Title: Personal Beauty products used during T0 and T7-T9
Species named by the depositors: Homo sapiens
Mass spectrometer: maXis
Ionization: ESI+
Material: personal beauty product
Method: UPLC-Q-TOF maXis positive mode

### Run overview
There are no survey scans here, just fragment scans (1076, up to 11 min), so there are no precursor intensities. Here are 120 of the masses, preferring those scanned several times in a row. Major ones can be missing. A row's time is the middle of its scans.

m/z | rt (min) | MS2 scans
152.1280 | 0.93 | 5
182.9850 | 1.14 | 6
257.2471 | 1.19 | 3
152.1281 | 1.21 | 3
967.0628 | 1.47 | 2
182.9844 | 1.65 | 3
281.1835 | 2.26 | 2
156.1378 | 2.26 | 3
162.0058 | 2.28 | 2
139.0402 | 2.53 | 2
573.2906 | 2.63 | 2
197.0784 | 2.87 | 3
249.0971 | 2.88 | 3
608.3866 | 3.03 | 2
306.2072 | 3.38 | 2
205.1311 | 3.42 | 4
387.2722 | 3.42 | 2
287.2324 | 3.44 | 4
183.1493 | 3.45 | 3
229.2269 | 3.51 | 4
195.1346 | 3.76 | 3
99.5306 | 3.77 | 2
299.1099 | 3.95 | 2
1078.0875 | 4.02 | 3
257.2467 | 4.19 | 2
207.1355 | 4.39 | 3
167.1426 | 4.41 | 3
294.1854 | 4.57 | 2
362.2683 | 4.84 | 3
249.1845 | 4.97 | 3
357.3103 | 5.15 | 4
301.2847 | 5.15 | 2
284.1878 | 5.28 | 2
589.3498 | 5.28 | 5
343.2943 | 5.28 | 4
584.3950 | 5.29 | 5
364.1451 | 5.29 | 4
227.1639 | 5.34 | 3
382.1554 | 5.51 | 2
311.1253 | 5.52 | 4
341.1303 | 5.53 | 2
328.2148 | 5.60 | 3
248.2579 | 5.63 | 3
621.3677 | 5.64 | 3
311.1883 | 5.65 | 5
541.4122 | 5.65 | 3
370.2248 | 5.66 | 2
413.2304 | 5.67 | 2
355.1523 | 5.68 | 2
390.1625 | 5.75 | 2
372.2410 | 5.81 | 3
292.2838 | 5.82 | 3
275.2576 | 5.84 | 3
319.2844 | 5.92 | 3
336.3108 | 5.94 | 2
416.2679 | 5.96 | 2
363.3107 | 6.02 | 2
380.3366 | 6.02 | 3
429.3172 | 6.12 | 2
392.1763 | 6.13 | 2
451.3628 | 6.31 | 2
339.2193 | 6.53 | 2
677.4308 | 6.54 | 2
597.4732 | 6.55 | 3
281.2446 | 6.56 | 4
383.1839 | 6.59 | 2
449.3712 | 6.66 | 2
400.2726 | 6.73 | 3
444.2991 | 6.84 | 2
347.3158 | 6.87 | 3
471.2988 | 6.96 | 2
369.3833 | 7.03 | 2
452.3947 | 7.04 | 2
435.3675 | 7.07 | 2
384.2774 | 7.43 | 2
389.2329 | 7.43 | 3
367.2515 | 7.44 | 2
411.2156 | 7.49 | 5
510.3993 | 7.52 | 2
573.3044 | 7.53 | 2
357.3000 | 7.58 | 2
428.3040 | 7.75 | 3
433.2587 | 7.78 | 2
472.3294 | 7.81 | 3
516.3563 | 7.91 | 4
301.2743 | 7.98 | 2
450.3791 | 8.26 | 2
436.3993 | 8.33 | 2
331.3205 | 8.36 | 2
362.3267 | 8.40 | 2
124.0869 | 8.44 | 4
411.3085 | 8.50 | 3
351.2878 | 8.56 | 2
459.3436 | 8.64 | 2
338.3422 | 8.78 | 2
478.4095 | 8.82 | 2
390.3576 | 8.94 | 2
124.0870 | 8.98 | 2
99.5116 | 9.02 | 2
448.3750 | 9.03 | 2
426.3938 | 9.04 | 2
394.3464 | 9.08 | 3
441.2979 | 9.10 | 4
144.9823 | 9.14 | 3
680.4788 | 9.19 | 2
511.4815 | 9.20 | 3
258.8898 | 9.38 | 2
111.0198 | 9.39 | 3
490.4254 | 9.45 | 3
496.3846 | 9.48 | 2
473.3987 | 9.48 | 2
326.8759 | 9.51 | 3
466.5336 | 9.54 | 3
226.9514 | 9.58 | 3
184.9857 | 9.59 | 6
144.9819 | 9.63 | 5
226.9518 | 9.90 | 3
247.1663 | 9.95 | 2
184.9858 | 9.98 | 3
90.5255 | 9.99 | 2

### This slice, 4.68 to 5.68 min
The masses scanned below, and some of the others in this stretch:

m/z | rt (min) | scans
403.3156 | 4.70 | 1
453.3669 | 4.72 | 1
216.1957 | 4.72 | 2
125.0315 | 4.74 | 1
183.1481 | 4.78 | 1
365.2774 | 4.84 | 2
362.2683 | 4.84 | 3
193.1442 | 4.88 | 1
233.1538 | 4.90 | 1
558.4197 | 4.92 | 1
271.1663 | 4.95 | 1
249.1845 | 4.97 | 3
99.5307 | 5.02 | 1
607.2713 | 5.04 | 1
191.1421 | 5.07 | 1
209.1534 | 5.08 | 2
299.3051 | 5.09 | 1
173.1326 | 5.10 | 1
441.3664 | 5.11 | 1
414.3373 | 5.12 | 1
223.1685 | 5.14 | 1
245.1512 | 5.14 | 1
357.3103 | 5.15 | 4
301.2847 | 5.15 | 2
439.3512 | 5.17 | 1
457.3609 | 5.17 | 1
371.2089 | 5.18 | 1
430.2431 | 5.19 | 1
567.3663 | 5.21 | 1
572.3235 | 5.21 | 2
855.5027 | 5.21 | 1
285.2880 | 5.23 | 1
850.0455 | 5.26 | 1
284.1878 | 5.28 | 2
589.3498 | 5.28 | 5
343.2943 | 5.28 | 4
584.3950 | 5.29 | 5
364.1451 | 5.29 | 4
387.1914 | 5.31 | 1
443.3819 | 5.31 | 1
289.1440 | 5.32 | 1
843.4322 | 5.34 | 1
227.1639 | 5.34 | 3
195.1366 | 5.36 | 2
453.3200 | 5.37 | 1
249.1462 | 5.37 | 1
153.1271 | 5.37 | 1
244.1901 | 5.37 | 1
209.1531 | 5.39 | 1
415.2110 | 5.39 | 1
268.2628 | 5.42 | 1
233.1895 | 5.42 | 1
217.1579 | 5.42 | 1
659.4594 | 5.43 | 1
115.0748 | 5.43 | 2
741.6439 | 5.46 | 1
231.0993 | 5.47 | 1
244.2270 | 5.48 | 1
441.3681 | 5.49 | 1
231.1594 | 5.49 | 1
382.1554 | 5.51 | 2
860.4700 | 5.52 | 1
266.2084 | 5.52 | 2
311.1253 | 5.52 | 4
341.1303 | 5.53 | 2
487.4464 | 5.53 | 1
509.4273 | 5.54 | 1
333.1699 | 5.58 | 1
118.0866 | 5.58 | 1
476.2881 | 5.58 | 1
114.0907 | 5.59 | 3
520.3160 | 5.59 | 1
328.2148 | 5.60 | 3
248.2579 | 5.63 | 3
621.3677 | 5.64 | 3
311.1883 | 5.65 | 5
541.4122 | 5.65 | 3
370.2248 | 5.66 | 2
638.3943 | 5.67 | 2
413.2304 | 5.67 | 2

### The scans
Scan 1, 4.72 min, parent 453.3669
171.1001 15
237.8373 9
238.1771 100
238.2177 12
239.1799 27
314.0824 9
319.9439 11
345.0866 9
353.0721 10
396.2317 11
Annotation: The ion is C24H50N2NaO4+. Another ion of the same compound would help confirm this. (p = 0.93).
Peak assignments:
  238.1771 C12H25NNaO2+
  238.2177 C15H28NO+

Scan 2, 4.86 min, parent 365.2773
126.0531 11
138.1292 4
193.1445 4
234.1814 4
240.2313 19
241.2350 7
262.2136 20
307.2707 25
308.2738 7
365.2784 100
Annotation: Lauramidopropyl betaine, CCCCCCCCCCCC(=O)NCCC[N+](C)(C)CC(=O)[O-] or a close isomer (C19H38N2O3, [M+Na]+). (p = 1.00).
Peak assignments:
  126.0531 C4H9NNaO2+
  234.1814 C13H25NNaO+
  240.2313 C15H30NO+
  262.2136 C15H29NNaO+
  307.2707 C17H36N2NaO+ (C2H2O2 lost)
  365.2784 precursor

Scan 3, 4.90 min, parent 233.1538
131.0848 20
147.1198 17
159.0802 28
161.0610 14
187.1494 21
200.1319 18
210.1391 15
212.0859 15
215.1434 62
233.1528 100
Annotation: The ion is C15H21O2+.

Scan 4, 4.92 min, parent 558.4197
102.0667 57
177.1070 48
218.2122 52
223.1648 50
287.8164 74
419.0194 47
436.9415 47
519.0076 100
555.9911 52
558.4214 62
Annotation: The ion is C27H60NO10+. A better scan would help confirm this. Some main peaks are unassigned, so the spectrum may be mixed.

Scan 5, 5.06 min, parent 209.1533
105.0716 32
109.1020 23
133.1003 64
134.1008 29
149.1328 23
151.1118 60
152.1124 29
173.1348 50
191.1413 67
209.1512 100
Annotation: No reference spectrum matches. Candidate ion formulas, none certain: C13H21O2+ 0.89. Assuming C13H21O2+: assigned product ions: 191.1413 C13H19O+, 151.1118 C10H15O+, 149.1328 C11H17+, 133.1003 C10H13+, 109.1020 C8H13+. Losses from the precursor: H2O to 191.1413, C2H4O2 to 149.1328.

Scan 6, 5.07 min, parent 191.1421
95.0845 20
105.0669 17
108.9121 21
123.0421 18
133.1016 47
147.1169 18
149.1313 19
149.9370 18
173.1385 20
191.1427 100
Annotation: Best ion formula, uncertain: C13H19O+. Another ion of the same compound would help confirm this.

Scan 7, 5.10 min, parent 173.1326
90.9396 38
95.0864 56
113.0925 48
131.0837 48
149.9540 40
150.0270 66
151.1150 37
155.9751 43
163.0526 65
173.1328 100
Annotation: Best ion formula, uncertain: C13H17+. May be an in-source fragment. Some main peaks are unassigned, so the spectrum may be mixed.

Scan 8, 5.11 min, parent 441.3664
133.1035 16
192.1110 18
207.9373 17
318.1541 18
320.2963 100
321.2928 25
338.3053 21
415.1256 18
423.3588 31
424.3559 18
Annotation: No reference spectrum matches. Candidate ion formulas, none certain: C25H49N2O4+ 0.37.

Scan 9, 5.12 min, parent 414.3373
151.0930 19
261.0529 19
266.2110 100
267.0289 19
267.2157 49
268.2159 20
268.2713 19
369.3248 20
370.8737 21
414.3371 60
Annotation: Best ion formula, uncertain: C27H44NO2+. Some main peaks are unassigned, so the spectrum may be mixed.

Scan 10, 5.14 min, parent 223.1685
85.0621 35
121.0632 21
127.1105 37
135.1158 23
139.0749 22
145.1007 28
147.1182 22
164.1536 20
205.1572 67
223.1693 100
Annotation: Best ion formula, uncertain: C14H23O2+.

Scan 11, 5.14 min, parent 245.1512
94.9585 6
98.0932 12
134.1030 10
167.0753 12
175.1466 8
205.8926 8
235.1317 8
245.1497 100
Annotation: Best ion formula, uncertain: C14H22NaO2+. Another ion of the same compound would help confirm this.

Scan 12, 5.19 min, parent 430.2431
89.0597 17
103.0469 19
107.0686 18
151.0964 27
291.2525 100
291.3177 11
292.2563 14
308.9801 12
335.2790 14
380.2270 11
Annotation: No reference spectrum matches. Formula: undetermined. Small ions: 89.0597 C4H9O2+. Commonly read as 89.0597 (polyethylene glycol unit), though other structures fit.

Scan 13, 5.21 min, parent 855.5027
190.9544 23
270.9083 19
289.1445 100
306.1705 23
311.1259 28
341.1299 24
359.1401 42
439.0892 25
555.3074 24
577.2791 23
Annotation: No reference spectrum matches. Formula: undetermined.

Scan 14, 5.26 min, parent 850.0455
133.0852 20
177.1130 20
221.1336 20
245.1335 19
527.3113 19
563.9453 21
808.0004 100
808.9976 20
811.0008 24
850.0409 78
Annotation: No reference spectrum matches. Formula: undetermined. Losses from the precursor: C3H6 to 808.0004.

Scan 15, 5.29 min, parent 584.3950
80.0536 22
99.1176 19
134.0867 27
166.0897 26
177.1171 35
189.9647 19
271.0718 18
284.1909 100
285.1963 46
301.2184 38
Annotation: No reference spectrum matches. Formula: undetermined. Small ions: 99.1176 C7H15+.

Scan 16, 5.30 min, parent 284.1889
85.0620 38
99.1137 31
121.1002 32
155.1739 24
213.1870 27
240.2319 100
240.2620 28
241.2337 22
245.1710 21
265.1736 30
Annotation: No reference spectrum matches. Formula: undetermined.

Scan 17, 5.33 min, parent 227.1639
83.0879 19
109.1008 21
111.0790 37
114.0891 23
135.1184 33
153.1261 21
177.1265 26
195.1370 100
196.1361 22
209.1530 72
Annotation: Ion C13H23O3+, likely [M+H]+ of C13H22O3; structure open. (p = 0.80).
Peak assignments:
  109.1008 C8H13+
  111.0790 C7H11O+
  153.1261 C10H17O+ (C3H6O2 lost)
  177.1265 C12H17O+
  195.1370 C12H19O2+ (CH4O lost)
  209.1530 C13H21O2+ (H2O lost)

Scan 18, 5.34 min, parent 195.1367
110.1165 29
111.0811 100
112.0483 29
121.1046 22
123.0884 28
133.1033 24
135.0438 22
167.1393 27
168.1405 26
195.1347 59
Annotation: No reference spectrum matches. Formula: undetermined.

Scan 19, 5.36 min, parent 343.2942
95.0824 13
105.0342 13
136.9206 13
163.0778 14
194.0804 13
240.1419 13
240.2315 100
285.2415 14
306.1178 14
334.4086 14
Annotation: Best ion formula, uncertain: C19H39N2O3+. (p = 0.89).
Peak assignments:
  105.0342 C7H5O+
  240.2315 C15H30NO+
  285.2415 C17H33O3+ (C2H6N2 lost)

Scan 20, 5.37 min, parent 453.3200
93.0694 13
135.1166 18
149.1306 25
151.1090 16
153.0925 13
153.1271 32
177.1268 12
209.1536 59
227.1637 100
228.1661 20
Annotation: Comes out with scan 17, and together they fit one molecule, C13H22O3, as [M+H]+ there and [2M+H]+ here. So this ion is probably C26H45O6+.
Peak assignments:
  93.0694 C7H9+
  135.1166 C10H15+
  153.1271 C10H17O+
  177.1268 C12H17O+
  209.1536 C13H21O2+
  227.1637 C13H23O3+

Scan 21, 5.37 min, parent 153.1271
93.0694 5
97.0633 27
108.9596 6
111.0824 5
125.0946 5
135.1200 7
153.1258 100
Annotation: The ion is C10H17O+. May be an in-source fragment. (p = 0.98).
Peak assignments:
  93.0694 C7H9+ (C3H8O lost)
  97.0633 C6H9O+ (C4H8 lost)
  125.0946 C8H13O+ (C2H4 lost)
  153.1258 precursor

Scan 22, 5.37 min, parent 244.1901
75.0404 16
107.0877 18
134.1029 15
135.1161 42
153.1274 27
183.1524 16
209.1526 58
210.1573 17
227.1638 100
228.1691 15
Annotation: Comes out with scan 17, and the two masses fit one molecule, C13H22O3, as [M+H]+ there and [M+NH4]+ here. So this ion is probably C13H26NO3+.
Peak assignments:
  135.1161 C10H15+
  153.1274 C10H17O+ (C3H9NO2 lost)
  209.1526 C13H21O2+ (H2O + NH3 lost)
  227.1638 C13H23O3+ (NH3 lost)

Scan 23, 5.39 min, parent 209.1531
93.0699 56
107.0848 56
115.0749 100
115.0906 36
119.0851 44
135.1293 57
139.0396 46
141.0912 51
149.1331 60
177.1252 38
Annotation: Best ion formula, uncertain: C13H21O2+. (p = 0.55).
Peak assignments:
  93.0699 C7H9+
  107.0848 C8H11+
  115.0749 C6H11O2+ (C7H10 lost)
  119.0851 C9H11+ (C4H10O2 lost)
  141.0912 C8H13O2+ (C5H8 lost)
  149.1331 C11H17+ (C2H4O2 lost)

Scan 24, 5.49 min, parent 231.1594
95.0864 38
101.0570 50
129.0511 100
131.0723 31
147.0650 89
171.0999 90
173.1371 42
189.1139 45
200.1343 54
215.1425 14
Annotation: Ion C12H23O4+, likely [M+H]+ of C12H22O4; structure open.

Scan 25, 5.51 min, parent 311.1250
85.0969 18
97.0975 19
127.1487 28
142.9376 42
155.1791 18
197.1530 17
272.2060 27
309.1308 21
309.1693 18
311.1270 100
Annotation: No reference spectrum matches. Formula: undetermined. Small ions: 155.1791 C11H23+, 127.1487 C9H19+.

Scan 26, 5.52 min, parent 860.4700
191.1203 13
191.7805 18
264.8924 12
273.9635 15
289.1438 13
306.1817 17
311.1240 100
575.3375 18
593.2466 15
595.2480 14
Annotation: Best ion formula, uncertain: C42H70NO17+. A better scan would help confirm this. (p = 0.58).
Peak assignments:
  289.1438 C17H21O4+
  575.3375 C29H51O11+
  593.2466 C26H41O15+

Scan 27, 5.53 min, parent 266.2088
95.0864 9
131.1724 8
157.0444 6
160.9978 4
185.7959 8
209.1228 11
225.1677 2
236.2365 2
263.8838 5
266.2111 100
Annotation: Best ion formula, uncertain: C14H29NNaO2+. Another ion of the same compound would help confirm this.

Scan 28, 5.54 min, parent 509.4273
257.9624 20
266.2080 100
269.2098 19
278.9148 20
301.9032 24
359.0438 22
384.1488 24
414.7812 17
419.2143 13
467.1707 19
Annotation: Best ion formula, uncertain: C28H58N2NaO4+. Another ion of the same compound would help confirm this. Some main peaks are unassigned, so the spectrum may be mixed.

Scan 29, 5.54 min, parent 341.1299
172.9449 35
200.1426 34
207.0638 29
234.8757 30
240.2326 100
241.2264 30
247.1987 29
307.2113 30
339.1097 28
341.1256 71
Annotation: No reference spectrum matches. Formula: undetermined.

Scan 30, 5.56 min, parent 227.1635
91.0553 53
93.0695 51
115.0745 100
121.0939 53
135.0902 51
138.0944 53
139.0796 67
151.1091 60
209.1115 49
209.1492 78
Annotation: Best ion formula, uncertain: C13H23O3+. Some main peaks are unassigned, so the spectrum may be mixed.

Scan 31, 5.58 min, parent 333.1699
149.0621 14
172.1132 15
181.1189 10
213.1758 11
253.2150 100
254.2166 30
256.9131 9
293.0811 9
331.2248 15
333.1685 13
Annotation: [M+Na]+ of C14H30O5S; a weak lead is C12-ae1s (tentative), CCCCCCCCCCCCOCCOS(=O)(=O)O or something close to it. (p = 0.59). Class: Organic sulfuric acids and derivatives.
Peak assignments:
  149.0621 C6H13O2S+
  181.1189 C9H18NaO2+
  253.2150 C14H30NaO2+ (SO3 lost)
  333.1685 precursor

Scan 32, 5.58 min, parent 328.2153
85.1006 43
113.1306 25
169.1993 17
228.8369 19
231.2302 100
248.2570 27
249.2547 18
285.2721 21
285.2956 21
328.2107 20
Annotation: Elutes with scan 31, and the two masses fit one molecule, C14H30O5S, as [M+Na]+ there and [M+NH4]+ here. So this ion is probably C14H34NO5S+.

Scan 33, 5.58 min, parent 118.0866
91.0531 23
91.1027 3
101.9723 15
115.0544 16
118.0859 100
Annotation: Best ion formula, uncertain: C5H12NO2+.

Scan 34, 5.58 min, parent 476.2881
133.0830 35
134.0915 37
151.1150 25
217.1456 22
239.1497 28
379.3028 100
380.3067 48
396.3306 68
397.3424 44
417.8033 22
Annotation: Best ion formula, uncertain: C23H42NO9+. The call may need more than this one scan. Some main peaks are unassigned, so the spectrum may be mixed.

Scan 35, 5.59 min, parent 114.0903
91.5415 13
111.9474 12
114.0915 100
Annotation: The ion is C6H12NO+. A better scan would help confirm this.

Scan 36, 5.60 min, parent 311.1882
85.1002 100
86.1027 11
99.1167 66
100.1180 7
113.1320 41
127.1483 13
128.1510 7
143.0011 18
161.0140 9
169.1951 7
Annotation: Elutes with scan 31, and the two masses fit one molecule, C14H30O5S, as [M+Na]+ there and [M+H]+ here. [M+H]+ of C14H30O5S; a weak lead is C12-ae1s (tentative), CCCCCCCCCCCCOCCOS(=O)(=O)O or something close to it. (p = 0.59). Class: Organic sulfuric acids and derivatives. Another ion of the same compound would help confirm this.
Peak assignments:
  85.1002 C6H13+
  99.1167 C7H15+
  113.1320 C8H17+
  127.1483 C9H19+
  143.0011 C2H7O5S+
  169.1951 C12H25+

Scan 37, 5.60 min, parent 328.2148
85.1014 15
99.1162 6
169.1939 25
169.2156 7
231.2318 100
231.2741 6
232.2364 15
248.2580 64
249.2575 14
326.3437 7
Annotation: Comes out with scan 31, and the two masses fit one molecule, C14H30O5S, as [M+Na]+ there and [M+NH4]+ here. [M+NH4]+ of C14H30O5S; a weak lead is C12-ae1s (tentative), CCCCCCCCCCCCOCCOS(=O)(=O)O or something close to it. Another ion of the same compound would help confirm this. (p = 0.59).
Peak assignments:
  85.1014 C6H13+
  99.1162 C7H15+
  169.1939 C12H25+
  231.2318 C14H31O2+ (H3NO3S lost)

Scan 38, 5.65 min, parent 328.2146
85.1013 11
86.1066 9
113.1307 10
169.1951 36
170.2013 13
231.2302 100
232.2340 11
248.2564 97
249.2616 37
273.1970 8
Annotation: Appears at about the same time as scan 31, and the two masses fit one molecule, C14H30O5S, as [M+Na]+ there and [M+NH4]+ here. [M+NH4]+ of C14H30O5S; a weak lead is C12-ae1s (tentative), CCCCCCCCCCCCOCCOS(=O)(=O)O or something close to it. (p = 0.58). Class: Organic sulfuric acids and derivatives. Another ion of the same compound would help confirm this.
Peak assignments:
  85.1013 C6H13+
  169.1951 C12H25+
  231.2302 C14H31O2+ (H3NO3S lost)

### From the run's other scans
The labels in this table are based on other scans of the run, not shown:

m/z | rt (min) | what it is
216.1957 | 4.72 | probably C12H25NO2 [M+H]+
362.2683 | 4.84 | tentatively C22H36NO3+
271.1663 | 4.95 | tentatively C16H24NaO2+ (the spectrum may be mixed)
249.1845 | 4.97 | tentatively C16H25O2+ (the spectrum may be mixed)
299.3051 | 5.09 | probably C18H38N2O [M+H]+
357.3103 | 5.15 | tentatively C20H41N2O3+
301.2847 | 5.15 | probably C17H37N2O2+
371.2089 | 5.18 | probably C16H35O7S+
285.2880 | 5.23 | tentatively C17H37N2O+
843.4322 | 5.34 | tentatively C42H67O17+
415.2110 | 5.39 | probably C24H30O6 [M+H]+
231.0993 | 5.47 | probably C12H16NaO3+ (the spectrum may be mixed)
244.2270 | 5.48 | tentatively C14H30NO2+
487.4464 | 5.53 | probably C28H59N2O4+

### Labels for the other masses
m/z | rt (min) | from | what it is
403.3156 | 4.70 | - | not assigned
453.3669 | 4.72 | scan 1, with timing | probably [2M+Na]+ of the molecule that gives 216.1957 (C12H25NO2)
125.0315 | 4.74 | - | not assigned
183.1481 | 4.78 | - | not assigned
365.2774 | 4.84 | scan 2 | Lauramidopropyl betaine or an isomer, C19H38N2O3 [M+Na]+, usually a lab contaminant
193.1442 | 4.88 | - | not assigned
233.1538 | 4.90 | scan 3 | probably C15H21O2+
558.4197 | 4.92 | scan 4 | probably C27H60NO10+ (the spectrum may be mixed)
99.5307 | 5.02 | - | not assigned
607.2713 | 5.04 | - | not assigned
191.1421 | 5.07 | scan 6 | tentatively C13H19O+
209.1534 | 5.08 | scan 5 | not assigned
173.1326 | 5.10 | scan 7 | tentatively C13H17+ (the spectrum may be mixed)
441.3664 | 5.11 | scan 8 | not assigned
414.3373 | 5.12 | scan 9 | tentatively C27H44NO2+ (the spectrum may be mixed)
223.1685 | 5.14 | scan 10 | tentatively C14H23O2+
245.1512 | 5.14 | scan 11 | tentatively C14H22NaO2+
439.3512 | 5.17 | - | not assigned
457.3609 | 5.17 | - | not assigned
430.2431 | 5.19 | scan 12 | not assigned
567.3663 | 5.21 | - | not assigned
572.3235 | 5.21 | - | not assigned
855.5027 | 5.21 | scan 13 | not assigned
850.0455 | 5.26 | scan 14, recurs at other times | not assigned (perhaps background, or a peak's tail)
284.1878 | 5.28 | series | probably an ethoxylated polymer, one of a series with steps of C2H4O
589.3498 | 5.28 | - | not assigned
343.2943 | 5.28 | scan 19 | tentatively C19H39N2O3+
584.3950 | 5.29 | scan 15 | not assigned
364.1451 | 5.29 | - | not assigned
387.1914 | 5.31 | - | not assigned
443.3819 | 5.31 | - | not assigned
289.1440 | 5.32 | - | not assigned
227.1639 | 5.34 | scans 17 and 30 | probably C13H22O3 [M+H]+
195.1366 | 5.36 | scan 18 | not assigned
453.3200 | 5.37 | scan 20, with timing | probably [2M+H]+ of the molecule that gives 227.1639 (C13H22O3)
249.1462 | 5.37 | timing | probably [M+Na]+ of the molecule that gives 227.1639 (C13H22O3)
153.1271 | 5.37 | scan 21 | C10H17O+
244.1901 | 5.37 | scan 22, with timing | probably [M+NH4]+ of the molecule that gives 227.1639 (C13H22O3)
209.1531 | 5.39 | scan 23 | tentatively C13H21O2+
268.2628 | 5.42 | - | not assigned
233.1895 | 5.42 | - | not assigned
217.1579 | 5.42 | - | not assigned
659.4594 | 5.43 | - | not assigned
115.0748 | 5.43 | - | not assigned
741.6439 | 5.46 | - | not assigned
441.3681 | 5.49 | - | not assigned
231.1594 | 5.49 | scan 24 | probably C12H22O4 [M+H]+
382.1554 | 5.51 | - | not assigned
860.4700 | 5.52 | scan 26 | tentatively C42H70NO17+
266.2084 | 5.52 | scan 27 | tentatively C14H29NNaO2+
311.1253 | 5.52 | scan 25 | not assigned
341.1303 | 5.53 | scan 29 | not assigned
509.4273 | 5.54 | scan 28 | tentatively C28H58N2NaO4+ (the spectrum may be mixed)
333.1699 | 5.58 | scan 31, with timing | probably [M+Na]+ of the molecule that gives 311.1883 (tentatively C12-ae1s (tentative) or an isomer), usually a lab contaminant
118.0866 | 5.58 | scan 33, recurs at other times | tentatively C5H12NO2+ (perhaps background, or a peak's tail)
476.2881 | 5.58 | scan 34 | tentatively C23H42NO9+ (the spectrum may be mixed)
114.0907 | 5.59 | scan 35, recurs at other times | probably C6H12NO+ (perhaps background, or a peak's tail)
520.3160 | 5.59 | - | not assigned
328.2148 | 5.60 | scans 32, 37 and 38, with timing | probably [M+NH4]+ of the molecule that gives 311.1883 (tentatively C12-ae1s (tentative) or an isomer), usually a lab contaminant
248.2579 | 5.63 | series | probably an ethoxylated polymer, one of a series with steps of C2H4O
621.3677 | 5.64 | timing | probably [2M+H]+ of the molecule that gives 311.1883 (tentatively C12-ae1s (tentative) or an isomer), usually a lab contaminant
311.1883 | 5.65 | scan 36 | tentatively C12-ae1s (tentative) or an isomer, C14H30O5S [M+H]+, usually a lab contaminant
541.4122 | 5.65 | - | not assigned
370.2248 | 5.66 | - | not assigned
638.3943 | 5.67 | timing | probably [2M+NH4]+ of the molecule that gives 311.1883 (tentatively C12-ae1s (tentative) or an isomer), usually a lab contaminant
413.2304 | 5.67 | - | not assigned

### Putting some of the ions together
- At 4.72 min, 2 masses probably come from one molecule, C12H25NO2: 216.1957 [M+H]+ and 453.3669 [2M+Na]+.
- At 5.34 min, 4 masses probably come from one molecule, C13H22O3: 227.1639 [M+H]+, 249.1462 [M+Na]+, 244.1901 [M+NH4]+ and 453.3200 [2M+H]+.
- At 5.65 min, 5 masses probably come from one molecule, tentatively C12-ae1s (tentative) or an isomer (C14H30O5S), usually a lab contaminant: 311.1883 [M+H]+, 333.1699 [M+Na]+, 328.2148 [M+NH4]+, 621.3677 [2M+H]+ and 638.3943 [2M+NH4]+.